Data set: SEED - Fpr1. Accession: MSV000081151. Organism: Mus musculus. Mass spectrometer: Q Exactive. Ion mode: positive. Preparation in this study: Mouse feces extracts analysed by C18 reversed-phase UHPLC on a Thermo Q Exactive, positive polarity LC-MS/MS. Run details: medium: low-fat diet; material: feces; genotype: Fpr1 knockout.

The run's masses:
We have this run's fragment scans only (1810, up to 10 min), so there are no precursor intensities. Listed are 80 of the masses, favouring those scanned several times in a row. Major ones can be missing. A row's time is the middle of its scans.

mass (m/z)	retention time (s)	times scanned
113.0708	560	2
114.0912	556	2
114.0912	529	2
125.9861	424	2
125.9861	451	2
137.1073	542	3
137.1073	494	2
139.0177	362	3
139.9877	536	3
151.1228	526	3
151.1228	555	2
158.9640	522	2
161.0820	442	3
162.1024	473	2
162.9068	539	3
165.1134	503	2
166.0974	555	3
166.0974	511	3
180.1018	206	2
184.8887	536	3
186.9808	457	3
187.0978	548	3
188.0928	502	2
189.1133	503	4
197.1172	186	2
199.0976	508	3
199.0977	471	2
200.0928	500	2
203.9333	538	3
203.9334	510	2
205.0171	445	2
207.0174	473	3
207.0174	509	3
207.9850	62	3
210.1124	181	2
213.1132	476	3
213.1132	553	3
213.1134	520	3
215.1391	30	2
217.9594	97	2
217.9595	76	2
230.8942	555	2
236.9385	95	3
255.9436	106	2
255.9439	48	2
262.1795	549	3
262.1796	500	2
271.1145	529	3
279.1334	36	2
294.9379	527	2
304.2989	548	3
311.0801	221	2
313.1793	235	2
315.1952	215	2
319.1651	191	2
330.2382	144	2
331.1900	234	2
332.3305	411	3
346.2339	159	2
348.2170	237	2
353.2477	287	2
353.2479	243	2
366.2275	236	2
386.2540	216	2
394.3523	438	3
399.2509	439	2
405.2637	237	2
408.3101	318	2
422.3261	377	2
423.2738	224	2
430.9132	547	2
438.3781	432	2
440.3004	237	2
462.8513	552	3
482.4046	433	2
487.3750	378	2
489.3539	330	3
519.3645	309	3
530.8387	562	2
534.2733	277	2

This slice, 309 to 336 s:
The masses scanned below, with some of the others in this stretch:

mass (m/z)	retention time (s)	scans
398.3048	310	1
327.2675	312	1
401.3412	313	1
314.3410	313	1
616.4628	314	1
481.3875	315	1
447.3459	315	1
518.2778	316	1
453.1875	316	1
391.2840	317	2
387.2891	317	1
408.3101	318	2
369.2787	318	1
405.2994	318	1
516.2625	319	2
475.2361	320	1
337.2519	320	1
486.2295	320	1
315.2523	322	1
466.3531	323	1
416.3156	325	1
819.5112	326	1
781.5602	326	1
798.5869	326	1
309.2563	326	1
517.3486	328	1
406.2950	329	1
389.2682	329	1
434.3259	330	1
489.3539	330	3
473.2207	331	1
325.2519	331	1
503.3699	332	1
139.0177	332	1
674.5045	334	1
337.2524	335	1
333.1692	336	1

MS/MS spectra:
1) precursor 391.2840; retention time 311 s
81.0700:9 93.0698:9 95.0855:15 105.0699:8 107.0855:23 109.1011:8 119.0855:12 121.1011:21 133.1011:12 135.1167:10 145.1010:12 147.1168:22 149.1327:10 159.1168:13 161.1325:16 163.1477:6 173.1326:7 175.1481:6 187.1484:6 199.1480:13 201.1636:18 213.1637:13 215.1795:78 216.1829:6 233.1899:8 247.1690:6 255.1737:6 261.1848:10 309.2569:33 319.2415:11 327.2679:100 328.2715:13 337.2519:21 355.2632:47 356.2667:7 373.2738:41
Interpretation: Level 2: 12-Ketolithocholic acid | C24H38O4 | [M+H]+ | CC(CCC(=O)O)C1CCC2C3CCC4CC(O)CCC4(C)C3CC(=O)C12C. Belongs to Steroids and steroid derivatives.
Fragment ions:
  95.0855 C7H11+
  105.0699 C8H9+
  107.0855 C8H11+
  109.1011 C8H13+
  119.0855 C9H11+
  121.1011 C9H13+
  133.1011 C10H13+
  135.1167 C10H15+
  145.1010 C11H13+
  147.1168 C11H15+
  149.1327 C11H17+
  159.1168 C12H15+
  161.1325 C12H17+
  163.1477 C12H19+
  173.1326 C13H17+
  175.1481 C13H19+
  187.1484 C14H19+
  199.1480 C15H19+
  201.1636 C15H21+
  213.1637 C16H21+
  215.1795 C16H23+
  247.1690 C16H23O2+
  261.1848 C17H25O2+
  309.2569 C23H33+
  319.2415 C24H31+
  327.2679 C23H35O+ loss of CH2O2 + H2O
  337.2519 C24H33O+ loss of 3 H2O
  355.2632 C24H35O2+ loss of 2 H2O
  373.2738 C24H37O3+ loss of H2O

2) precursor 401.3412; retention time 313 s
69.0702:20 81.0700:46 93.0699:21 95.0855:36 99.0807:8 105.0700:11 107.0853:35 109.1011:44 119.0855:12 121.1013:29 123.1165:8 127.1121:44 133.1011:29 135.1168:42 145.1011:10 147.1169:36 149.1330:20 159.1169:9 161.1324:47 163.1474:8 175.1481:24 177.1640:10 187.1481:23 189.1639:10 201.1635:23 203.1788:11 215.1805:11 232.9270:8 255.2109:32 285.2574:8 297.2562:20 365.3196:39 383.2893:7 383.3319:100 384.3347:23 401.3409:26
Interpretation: Ion C27H45O2+, likely [M+H]+ of C27H44O2; structure open. Estimated probability 0.70. Class: Steroids and steroid derivatives.
Ranked candidates for C27H44O2 [M+H]+:
  24-oxocholesterol (LMST01010133), CC(C)C(=O)CCC(C)C1CCC2C3CC=C4CC(O)CCC4(C)C3CCC12C 24%
  CC(CCC1OC1(C)C)C1CCC2C3C=CC4CC(O)CCC4(C)C3CCC12C 4%
  CCCC(=O)CCC(C)C1CCC2C3CC=C4CC(O)CCC4(C)C3CCC12C 4%
  CC(C)C(=O)CC(C)C1CCC2C3CC=C4CC(C)(O)CCC4(C)C3CCC12C 3%
  something else 65%
Fragment ions:
  69.0702 C5H9+
  81.0700 C6H9+
  93.0699 C7H9+
  95.0855 C7H11+
  99.0807 C6H11O+
  105.0700 C8H9+
  107.0853 C8H11+
  109.1011 C8H13+
  119.0855 C9H11+
  121.1013 C9H13+
  123.1165 C9H15+
  127.1121 C8H15O+
  133.1011 C10H13+
  135.1168 C10H15+
  145.1011 C11H13+
  147.1169 C11H15+
  149.1330 C11H17+
  159.1169 C12H15+
  161.1324 C12H17+
  163.1474 C12H19+
  175.1481 C13H19+
  177.1640 C13H21+
  187.1481 C14H19+
  189.1639 C14H21+
  201.1635 C15H21+
  203.1788 C15H23+
  255.2109 C19H27+
  285.2574 C21H33+
  365.3196 C27H41+ loss of 2 H2O
  383.3319 C27H43O+ loss of H2O
  401.3409 C27H45O2+ (precursor)

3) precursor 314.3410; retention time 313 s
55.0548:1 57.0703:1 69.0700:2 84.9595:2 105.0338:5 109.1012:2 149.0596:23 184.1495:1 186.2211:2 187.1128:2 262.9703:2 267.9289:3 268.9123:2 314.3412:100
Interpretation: By mass alone: 109.1012 C8H13+, 69.0700 C5H9+, 55.0548 C4H7+.

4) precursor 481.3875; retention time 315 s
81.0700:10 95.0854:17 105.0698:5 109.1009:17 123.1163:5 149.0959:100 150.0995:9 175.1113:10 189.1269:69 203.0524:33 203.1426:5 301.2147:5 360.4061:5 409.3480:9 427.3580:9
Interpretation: Tentative composition C29H53O5+. Estimated probability 0.71.
Fragment ions:
  81.0700 C6H9+
  95.0854 C7H11+
  105.0698 C8H9+
  109.1009 C8H13+
  123.1163 C9H15+
  149.0959 C10H13O+
  175.1113 C12H15O+
  189.1269 C13H17O+
  203.1426 C14H19O+
  409.3480 C29H45O+
  427.3580 C29H47O2+ loss of 3 H2O

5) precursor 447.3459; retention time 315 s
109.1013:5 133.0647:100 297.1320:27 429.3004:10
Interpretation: Tentative composition C28H47O4+. This scan alone may not settle the call. Estimated probability 0.73.
Fragment ions:
  109.1013 C8H13+
  133.0647 C9H9O+

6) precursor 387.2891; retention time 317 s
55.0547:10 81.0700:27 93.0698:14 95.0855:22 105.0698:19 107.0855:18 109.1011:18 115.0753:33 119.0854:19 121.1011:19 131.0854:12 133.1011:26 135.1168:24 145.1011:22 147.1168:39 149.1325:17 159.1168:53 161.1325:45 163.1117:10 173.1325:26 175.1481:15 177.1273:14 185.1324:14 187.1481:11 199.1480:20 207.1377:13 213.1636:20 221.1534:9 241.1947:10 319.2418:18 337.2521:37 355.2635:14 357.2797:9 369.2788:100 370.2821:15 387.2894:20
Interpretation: The ion is C25H39O3+. Estimated probability 1.00. Class: Steroids and steroid derivatives.
Fragment ions:
  55.0547 C4H7+
  81.0700 C6H9+
  93.0698 C7H9+
  95.0855 C7H11+
  105.0698 C8H9+
  107.0855 C8H11+
  109.1011 C8H13+
  115.0753 C6H11O2+
  119.0854 C9H11+
  121.1011 C9H13+
  131.0854 C10H11+
  133.1011 C10H13+
  135.1168 C10H15+
  145.1011 C11H13+
  147.1168 C11H15+
  149.1325 C11H17+
  159.1168 C12H15+
  161.1325 C12H17+
  163.1117 C11H15O+
  173.1325 C13H17+
  175.1481 C13H19+
  177.1273 C12H17O+
  185.1324 C14H17+
  187.1481 C14H19+
  199.1480 C15H19+
  207.1377 C13H19O2+
  213.1636 C16H21+
  221.1534 C14H21O2+
  241.1947 C18H25+
  319.2418 C24H31+
  337.2521 C24H33O+
  355.2635 C24H35O2+ loss of CH4O
  357.2797 C24H37O2+ loss of CH2O
  369.2788 C25H37O2+ loss of H2O
  387.2894 C25H39O3+ (precursor)

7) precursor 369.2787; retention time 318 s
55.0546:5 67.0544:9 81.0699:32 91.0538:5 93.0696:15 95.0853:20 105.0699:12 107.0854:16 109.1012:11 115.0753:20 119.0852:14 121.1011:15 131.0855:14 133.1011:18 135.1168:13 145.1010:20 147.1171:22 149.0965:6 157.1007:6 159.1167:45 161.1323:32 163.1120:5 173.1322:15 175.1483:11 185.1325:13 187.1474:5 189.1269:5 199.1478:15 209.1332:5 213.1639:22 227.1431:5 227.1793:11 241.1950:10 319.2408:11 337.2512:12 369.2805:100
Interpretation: The ion is C25H37O2+. Estimated probability 1.00. Class: Steroids and steroid derivatives.
Fragment ions:
  55.0546 C4H7+
  67.0544 C5H7+
  81.0699 C6H9+
  91.0538 C7H7+
  93.0696 C7H9+
  95.0853 C7H11+
  105.0699 C8H9+
  107.0854 C8H11+
  109.1012 C8H13+
  115.0753 C6H11O2+
  119.0852 C9H11+
  121.1011 C9H13+
  131.0855 C10H11+
  133.1011 C10H13+
  135.1168 C10H15+
  145.1010 C11H13+
  147.1171 C11H15+
  149.0965 C10H13O+
  157.1007 C12H13+
  159.1167 C12H15+
  161.1323 C12H17+
  163.1120 C11H15O+
  173.1322 C13H17+
  175.1483 C13H19+
  185.1325 C14H17+
  187.1474 C14H19+
  189.1269 C13H17O+
  199.1478 C15H19+
  209.1332 C16H17+
  213.1639 C16H21+
  227.1431 C16H19O+
  227.1793 C17H23+
  241.1950 C18H25+
  319.2408 C24H31+
  369.2805 C25H37O2+ (precursor)

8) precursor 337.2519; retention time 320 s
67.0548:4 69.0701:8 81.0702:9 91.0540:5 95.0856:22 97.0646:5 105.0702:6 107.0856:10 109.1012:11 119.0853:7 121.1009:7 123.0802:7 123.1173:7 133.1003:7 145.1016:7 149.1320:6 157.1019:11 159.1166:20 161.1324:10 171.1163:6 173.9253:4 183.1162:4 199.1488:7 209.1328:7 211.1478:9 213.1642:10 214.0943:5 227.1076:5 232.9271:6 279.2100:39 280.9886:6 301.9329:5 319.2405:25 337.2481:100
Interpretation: Precursor loses H2O to 319.2405. By mass alone: 171.1163 C13H15+, 161.1324 C12H17+, 159.1166 C12H15+, 149.1320 C11H17+, 145.1016 C11H13+, 123.1173 C9H15+, 123.0802 C8H11O+, 121.1009 C9H13+, 119.0853 C9H11+, 109.1012 C8H13+, 107.0856 C8H11+, 105.0702 C8H9+, 97.0646 C6H9O+, 95.0856 C7H11+, 91.0540 C7H7+, 81.0702 C6H9+, 69.0701 C5H9+, 67.0548 C5H7+.

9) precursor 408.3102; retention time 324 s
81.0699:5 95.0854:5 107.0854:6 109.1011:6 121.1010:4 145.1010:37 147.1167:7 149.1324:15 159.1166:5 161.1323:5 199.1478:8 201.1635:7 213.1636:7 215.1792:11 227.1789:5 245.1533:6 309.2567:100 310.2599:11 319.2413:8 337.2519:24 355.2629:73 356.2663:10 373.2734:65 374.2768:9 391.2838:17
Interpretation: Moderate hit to 12-Ketolithocholic acid, CC(CCC(=O)O)C1CCC2C3CCC4CC(O)CCC4(C)C3CC(=O)C12C; C24H38O4 as [M+NH4]+. The formula is firmer than the structure. (Steroids and steroid derivatives).
Fragment ions:
  81.0699 C6H9+
  95.0854 C7H11+
  107.0854 C8H11+
  109.1011 C8H13+
  121.1010 C9H13+
  145.1010 C11H13+
  147.1167 C11H15+
  149.1324 C11H17+
  159.1166 C12H15+
  161.1323 C12H17+
  199.1478 C15H19+
  201.1635 C15H21+
  213.1636 C16H21+
  215.1792 C16H23+
  309.2567 C23H33+
  337.2519 C24H33O+
  355.2629 C24H35O2+ loss of 2 H2O + NH3
  373.2734 C24H37O3+ loss of H2O + NH3
  391.2838 C24H39O4+ loss of NH3

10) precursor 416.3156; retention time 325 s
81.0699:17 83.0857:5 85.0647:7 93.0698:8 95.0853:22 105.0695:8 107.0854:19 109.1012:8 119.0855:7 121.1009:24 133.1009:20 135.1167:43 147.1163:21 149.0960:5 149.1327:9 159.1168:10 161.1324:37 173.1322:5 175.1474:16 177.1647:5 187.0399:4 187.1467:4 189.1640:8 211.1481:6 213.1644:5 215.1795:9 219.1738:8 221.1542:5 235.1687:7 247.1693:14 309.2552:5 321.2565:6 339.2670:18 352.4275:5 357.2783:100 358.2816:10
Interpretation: The ion is C26H42NO3+. Estimated probability 0.96. Class: Steroids and steroid derivatives.
Fragment ions:
  81.0699 C6H9+
  83.0857 C6H11+
  85.0647 C5H9O+
  93.0698 C7H9+
  95.0853 C7H11+
  105.0695 C8H9+
  107.0854 C8H11+
  109.1012 C8H13+
  119.0855 C9H11+
  121.1009 C9H13+
  133.1009 C10H13+
  135.1167 C10H15+
  147.1163 C11H15+
  149.0960 C10H13O+
  149.1327 C11H17+
  159.1168 C12H15+
  161.1324 C12H17+
  173.1322 C13H17+
  175.1474 C13H19+
  177.1647 C13H21+
  187.0399 C11H7O3+
  189.1640 C14H21+
  211.1481 C16H19+
  213.1644 C16H21+
  215.1795 C16H23+
  219.1738 C15H23O+
  221.1542 C14H21O2+
  235.1687 C15H23O2+
  247.1693 C16H23O2+
  321.2565 C24H33+
  339.2670 C24H35O+ loss of C2H7NO2
  357.2783 C24H37O2+ loss of C2H5NO

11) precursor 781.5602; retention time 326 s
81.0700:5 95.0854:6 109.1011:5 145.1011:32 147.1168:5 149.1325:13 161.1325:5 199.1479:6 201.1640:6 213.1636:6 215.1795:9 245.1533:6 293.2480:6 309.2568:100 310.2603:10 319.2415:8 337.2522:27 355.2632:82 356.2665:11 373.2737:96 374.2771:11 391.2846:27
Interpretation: The ion is C48H77O8+. Estimated probability 1.00. Class: Steroids and steroid derivatives.
Fragment ions:
  81.0700 C6H9+
  95.0854 C7H11+
  109.1011 C8H13+
  145.1011 C11H13+
  147.1168 C11H15+
  149.1325 C11H17+
  161.1325 C12H17+
  199.1479 C15H19+
  201.1640 C15H21+
  213.1636 C16H21+
  215.1795 C16H23+
  245.1533 C16H21O2+
  293.2480 C19H33O2+
  309.2568 C23H33+
  319.2415 C24H31+
  337.2522 C24H33O+
  355.2632 C24H35O2+
  373.2737 C24H37O3+
  391.2846 C24H39O4+

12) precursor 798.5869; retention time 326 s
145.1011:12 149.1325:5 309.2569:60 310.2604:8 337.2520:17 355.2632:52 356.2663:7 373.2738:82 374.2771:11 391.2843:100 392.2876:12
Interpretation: [2M+NH4]+ of C24H38O4; probably 12-Ketolithocholic acid, CC(CCC(=O)O)C1CCC2C3CCC4CC(O)CCC4(C)C3CC(=O)C12C or a near isomer. Estimated probability 0.76. Class: Steroids and steroid derivatives. Another ion of the same compound would help confirm this.
Fragment ions:
  145.1011 C11H13+
  149.1325 C11H17+
  309.2569 C23H33+
  337.2520 C24H33O+
  355.2632 C24H35O2+
  373.2738 C24H37O3+
  391.2843 C24H39O4+

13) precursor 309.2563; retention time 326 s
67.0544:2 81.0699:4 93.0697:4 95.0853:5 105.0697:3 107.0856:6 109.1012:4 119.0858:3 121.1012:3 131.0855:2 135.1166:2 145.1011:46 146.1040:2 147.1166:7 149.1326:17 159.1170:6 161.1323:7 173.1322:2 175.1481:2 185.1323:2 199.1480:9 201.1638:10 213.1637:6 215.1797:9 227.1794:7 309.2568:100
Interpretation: The ion is C23H33+. May be an in-source fragment. Estimated probability 0.97.
Fragment ions:
  67.0544 C5H7+
  81.0699 C6H9+
  93.0697 C7H9+
  95.0853 C7H11+
  105.0697 C8H9+
  107.0856 C8H11+
  109.1012 C8H13+
  119.0858 C9H11+
  121.1012 C9H13+
  131.0855 C10H11+
  135.1166 C10H15+
  145.1011 C11H13+
  147.1166 C11H15+
  149.1326 C11H17+
  159.1170 C12H15+
  161.1323 C12H17+
  173.1322 C13H17+
  175.1481 C13H19+
  185.1323 C14H17+
  199.1480 C15H19+
  201.1638 C15H21+
  213.1637 C16H21+ loss of C7H12
  215.1797 C16H23+ loss of C7H10
  227.1794 C17H23+ loss of C6H10
  309.2568 C23H33+ (precursor)

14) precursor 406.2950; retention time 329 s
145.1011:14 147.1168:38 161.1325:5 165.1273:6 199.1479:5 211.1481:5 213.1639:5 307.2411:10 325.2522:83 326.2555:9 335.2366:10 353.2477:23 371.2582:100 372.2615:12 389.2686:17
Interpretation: The ion is C24H40NO4+. Estimated probability 1.00. Class: Steroids and steroid derivatives.
Fragment ions:
  145.1011 C11H13+
  147.1168 C11H15+
  161.1325 C12H17+
  165.1273 C11H17O+
  199.1479 C15H19+
  211.1481 C16H19+
  213.1639 C16H21+
  307.2411 C23H31+
  325.2522 C23H33O+
  335.2366 C24H31O+
  353.2477 C24H33O2+ loss of 2 H2O + NH3
  371.2582 C24H35O3+ loss of H2O + NH3
  389.2686 C24H37O4+ loss of NH3

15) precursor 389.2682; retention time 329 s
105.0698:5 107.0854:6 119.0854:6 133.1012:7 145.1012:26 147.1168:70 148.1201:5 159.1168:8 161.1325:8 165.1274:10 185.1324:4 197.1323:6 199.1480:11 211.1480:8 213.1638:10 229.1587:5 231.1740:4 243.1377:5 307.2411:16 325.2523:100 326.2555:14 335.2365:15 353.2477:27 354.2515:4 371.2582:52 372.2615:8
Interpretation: The ion is C24H37O4+. Estimated probability 1.00. Class: Steroids and steroid derivatives.
Fragment ions:
  105.0698 C8H9+
  107.0854 C8H11+
  119.0854 C9H11+
  133.1012 C10H13+
  145.1012 C11H13+
  147.1168 C11H15+
  159.1168 C12H15+
  161.1325 C12H17+
  165.1274 C11H17O+
  185.1324 C14H17+
  197.1323 C15H17+
  199.1480 C15H19+
  211.1480 C16H19+
  213.1638 C16H21+
  229.1587 C16H21O+
  231.1740 C16H23O+
  243.1377 C16H19O2+
  307.2411 C23H31+
  325.2523 C23H33O+ loss of CH2O2 + H2O
  335.2365 C24H31O+ loss of 3 H2O
  353.2477 C24H33O2+ loss of 2 H2O
  371.2582 C24H35O3+ loss of H2O

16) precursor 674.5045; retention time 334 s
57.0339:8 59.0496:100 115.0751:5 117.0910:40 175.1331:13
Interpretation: Best structure, with high confidence: PPG (11), CC(O)COC(C)COC(C)COC(C)COC(C)COC(C)COC(C)COC(C)COC(C)COC(C)COC(C)CO (C33H68O12, [M+NH4]+). Estimated probability 0.94. Class: Organooxygen compounds.
Ranked candidates for C33H68O12 [M+NH4]+:
  PPG (11), CC(O)COC(C)COC(C)COC(C)COC(C)COC(C)COC(C)COC(C)COC(C)COC(C)COC(C)CO 94%
  something else 6%
Fragment ions:
  57.0339 C3H5O+
  59.0496 C3H7O+
  115.0751 C6H11O2+
  117.0910 C6H13O2+
  175.1331 C9H19O3+

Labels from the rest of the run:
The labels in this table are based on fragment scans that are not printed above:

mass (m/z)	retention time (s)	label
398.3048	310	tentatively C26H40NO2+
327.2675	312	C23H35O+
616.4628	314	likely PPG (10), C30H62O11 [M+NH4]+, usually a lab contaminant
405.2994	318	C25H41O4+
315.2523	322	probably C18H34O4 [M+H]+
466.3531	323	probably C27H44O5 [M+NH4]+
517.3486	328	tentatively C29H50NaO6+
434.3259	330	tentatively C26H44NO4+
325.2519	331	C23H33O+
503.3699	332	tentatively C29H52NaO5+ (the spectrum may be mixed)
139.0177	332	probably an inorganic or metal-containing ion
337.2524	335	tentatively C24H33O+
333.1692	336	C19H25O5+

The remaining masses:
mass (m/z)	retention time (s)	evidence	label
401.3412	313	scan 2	probably C27H44O2 [M+H]+
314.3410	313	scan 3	unknown
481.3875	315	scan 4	tentatively C29H53O5+
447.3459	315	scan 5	tentatively C28H47O4+
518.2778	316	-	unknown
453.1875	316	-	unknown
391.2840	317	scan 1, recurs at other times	putatively 12-Ketolithocholic acid, C24H38O4 [M+H]+ (perhaps background, or a peak's tail)
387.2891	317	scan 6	C25H39O3+
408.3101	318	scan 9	tentatively 12-Ketolithocholic acid or an isomer, C24H38O4 [M+NH4]+
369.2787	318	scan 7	C25H37O2+
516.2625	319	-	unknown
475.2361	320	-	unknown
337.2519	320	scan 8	unknown
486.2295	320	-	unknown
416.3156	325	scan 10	C26H42NO3+
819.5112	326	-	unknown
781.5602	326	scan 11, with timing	probably [2M+H]+ of the molecule that gives 798.5869 (likely 12-Ketolithocholic acid or an isomer)
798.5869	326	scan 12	likely 12-Ketolithocholic acid or an isomer, C24H38O4 [2M+NH4]+
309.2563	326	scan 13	probably C23H33+
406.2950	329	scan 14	C24H40NO4+
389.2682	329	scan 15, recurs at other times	C24H37O4+ (perhaps background, or a peak's tail)
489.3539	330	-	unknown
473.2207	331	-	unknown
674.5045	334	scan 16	PPG (11), C33H68O12 [M+NH4]+, usually a lab contaminant

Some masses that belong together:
- At 326 s, 2 masses probably come from one molecule, likely 12-Ketolithocholic acid or an isomer (C24H38O4): 798.5869 [2M+NH4]+ and 781.5602 [2M+H]+.